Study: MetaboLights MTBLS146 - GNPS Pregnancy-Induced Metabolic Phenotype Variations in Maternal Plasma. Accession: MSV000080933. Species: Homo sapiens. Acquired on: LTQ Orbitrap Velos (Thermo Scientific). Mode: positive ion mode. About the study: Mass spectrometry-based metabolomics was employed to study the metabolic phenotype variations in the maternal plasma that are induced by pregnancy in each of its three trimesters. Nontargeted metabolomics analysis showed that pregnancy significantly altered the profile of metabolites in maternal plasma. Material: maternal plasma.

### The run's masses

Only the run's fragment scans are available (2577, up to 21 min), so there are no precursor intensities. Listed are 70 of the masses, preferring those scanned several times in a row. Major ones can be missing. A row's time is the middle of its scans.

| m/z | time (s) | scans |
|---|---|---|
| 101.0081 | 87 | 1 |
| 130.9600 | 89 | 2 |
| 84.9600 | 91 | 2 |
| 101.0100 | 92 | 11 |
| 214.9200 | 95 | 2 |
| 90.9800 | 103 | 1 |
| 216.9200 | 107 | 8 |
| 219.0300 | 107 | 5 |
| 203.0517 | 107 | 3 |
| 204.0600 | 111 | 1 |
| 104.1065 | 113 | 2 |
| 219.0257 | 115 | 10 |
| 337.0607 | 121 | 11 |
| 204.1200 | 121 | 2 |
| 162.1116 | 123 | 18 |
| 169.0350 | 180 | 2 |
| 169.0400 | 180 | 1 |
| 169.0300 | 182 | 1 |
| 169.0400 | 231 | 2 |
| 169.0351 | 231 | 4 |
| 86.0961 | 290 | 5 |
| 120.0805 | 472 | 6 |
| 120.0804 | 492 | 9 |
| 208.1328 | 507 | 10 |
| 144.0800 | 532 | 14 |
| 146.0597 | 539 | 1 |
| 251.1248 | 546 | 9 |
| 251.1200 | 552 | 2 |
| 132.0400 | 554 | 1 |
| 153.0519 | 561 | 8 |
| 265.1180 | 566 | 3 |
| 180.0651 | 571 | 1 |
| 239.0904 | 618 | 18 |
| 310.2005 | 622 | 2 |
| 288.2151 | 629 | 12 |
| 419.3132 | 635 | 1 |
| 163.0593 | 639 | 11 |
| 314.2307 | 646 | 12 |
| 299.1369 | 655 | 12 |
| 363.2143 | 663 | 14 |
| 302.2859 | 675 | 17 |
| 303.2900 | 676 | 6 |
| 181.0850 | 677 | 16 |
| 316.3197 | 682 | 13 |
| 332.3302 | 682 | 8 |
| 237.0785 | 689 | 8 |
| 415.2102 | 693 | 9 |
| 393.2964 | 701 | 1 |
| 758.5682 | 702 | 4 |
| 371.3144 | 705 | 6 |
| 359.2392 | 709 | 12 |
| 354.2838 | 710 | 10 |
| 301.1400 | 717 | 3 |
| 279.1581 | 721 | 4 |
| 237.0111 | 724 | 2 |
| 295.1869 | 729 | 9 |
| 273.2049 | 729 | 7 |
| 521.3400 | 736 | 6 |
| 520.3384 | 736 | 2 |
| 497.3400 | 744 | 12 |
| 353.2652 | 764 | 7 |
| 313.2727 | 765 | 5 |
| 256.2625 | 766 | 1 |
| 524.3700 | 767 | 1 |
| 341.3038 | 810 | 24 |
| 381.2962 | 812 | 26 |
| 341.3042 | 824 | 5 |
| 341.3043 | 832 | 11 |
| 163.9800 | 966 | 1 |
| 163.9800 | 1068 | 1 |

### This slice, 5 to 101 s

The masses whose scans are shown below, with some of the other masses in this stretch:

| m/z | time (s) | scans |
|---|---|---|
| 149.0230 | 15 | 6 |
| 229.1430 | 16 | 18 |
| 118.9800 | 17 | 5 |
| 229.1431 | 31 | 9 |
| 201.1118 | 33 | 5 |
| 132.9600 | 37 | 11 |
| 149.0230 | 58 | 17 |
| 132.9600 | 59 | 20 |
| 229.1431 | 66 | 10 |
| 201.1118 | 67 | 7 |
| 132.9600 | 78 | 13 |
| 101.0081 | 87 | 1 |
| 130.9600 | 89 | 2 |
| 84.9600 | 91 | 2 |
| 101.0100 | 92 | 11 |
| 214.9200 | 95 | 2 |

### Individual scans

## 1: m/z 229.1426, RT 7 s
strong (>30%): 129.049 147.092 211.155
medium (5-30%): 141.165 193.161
Ion formula C12H21O4+; adduct and structure open. This scan alone may not settle the call. Much of the strong signal is not assigned to this ion.

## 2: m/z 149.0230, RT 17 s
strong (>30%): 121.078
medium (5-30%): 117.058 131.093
Ion formula probably C8H5O3+. This scan alone may not settle the call. Much of the strong signal is not assigned to this ion.

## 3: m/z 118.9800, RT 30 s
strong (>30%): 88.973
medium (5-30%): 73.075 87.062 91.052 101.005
Reads as inorganic or metal-containing ion. This scan alone may not settle the call.

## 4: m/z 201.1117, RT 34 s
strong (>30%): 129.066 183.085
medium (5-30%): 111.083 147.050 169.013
Ion formula probably C10H17O4+. This scan alone may not settle the call. Much of the strong signal is not assigned to this ion.

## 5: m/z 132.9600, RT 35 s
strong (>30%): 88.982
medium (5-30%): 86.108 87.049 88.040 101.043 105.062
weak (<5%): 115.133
Reads as inorganic or metal-containing ion. This scan alone may not settle the call.

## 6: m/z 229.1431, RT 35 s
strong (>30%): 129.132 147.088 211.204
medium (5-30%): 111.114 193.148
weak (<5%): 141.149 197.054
Ion formula probably C12H21O4+. This scan alone may not settle the call. Much of the strong signal is not assigned to this ion.

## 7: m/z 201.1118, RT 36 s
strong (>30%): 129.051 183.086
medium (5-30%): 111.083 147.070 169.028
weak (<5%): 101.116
Ion formula probably C10H17O4+. This scan alone may not settle the call. Much of the strong signal is not assigned to this ion.

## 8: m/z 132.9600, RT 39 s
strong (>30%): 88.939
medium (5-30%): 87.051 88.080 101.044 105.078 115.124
Reads as inorganic or metal-containing ion. This scan alone may not settle the call.

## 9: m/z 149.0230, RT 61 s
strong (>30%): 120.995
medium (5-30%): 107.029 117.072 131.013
Ion formula probably C8H5O3+. This scan alone may not settle the call. Much of the strong signal is not assigned to this ion.

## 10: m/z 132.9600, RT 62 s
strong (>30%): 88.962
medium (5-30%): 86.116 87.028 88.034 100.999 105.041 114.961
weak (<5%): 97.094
Reads as inorganic or metal-containing ion. This scan alone may not settle the call.

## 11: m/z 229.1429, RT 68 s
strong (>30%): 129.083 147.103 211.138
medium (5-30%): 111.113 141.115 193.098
Ion formula probably C12H21O4+. This scan alone may not settle the call. Much of the strong signal is not assigned to this ion.

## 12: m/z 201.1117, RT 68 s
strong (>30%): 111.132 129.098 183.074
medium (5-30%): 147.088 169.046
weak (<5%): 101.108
Ion formula probably C10H17O4+. This scan alone may not settle the call. Much of the strong signal is not assigned to this ion.

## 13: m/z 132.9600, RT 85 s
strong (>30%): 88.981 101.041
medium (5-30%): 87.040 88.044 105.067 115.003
Reads as inorganic or metal-containing ion. This scan alone may not settle the call.

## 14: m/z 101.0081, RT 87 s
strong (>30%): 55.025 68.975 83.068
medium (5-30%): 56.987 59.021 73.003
Reads as inorganic or metal-containing ion. This scan alone may not settle the call.

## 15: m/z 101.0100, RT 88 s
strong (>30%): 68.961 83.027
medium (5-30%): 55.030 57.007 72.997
Reads as inorganic or metal-containing ion. This scan alone may not settle the call.

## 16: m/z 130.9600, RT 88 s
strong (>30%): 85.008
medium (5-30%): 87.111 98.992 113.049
Reads as inorganic or metal-containing ion. This scan alone may not settle the call.

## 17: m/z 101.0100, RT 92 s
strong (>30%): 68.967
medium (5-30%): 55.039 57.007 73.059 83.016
Reads as inorganic or metal-containing ion. This scan alone may not settle the call.

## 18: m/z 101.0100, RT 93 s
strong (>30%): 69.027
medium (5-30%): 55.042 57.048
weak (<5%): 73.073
Reads as inorganic or metal-containing ion. This scan alone may not settle the call.

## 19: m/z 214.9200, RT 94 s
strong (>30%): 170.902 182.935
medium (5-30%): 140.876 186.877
Reads as inorganic or metal-containing ion.

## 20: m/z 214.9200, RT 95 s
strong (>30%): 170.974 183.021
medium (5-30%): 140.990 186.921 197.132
Reads as inorganic or metal-containing ion. This scan alone may not settle the call.

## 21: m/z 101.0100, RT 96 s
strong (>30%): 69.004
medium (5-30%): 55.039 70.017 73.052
Reads as inorganic or metal-containing ion. This scan alone may not settle the call.

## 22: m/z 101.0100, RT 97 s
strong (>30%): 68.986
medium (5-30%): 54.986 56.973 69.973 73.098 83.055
Reads as inorganic or metal-containing ion.

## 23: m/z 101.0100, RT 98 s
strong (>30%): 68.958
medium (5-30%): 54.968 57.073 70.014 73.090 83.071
Reads as inorganic or metal-containing ion.

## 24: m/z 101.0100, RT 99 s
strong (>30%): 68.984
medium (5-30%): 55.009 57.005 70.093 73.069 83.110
Reads as inorganic or metal-containing ion. This scan alone may not settle the call.

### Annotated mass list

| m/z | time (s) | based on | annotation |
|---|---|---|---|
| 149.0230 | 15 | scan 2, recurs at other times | tentatively C8H5O3+ (the spectrum may be mixed) (perhaps background, or a peak's tail) |
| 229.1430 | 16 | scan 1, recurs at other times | probably C12H21O4+ (the spectrum may be mixed) (perhaps background, or a peak's tail) |
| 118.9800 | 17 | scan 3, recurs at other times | probably an inorganic or metal-containing ion (perhaps background, or a peak's tail) |
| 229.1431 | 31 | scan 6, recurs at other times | tentatively C12H21O4+ (the spectrum may be mixed) (perhaps background, or a peak's tail) |
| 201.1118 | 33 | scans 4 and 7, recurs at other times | tentatively C10H17O4+ (the spectrum may be mixed) (perhaps background, or a peak's tail) |
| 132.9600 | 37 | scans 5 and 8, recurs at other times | probably an inorganic or metal-containing ion (perhaps background, or a peak's tail) |
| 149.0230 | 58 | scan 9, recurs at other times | tentatively C8H5O3+ (the spectrum may be mixed) (perhaps background, or a peak's tail) |
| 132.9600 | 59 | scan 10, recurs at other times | probably an inorganic or metal-containing ion (perhaps background, or a peak's tail) |
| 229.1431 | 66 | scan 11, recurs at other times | tentatively C12H21O4+ (the spectrum may be mixed) (perhaps background, or a peak's tail) |
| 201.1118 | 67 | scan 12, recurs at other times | tentatively C10H17O4+ (the spectrum may be mixed) (perhaps background, or a peak's tail) |
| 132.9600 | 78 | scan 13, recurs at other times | probably an inorganic or metal-containing ion (perhaps background, or a peak's tail) |
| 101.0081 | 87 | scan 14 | probably an inorganic or metal-containing ion |
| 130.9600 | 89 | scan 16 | probably an inorganic or metal-containing ion |
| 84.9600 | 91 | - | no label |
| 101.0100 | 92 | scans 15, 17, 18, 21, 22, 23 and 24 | probably an inorganic or metal-containing ion |
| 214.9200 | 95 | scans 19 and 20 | probably an inorganic or metal-containing ion |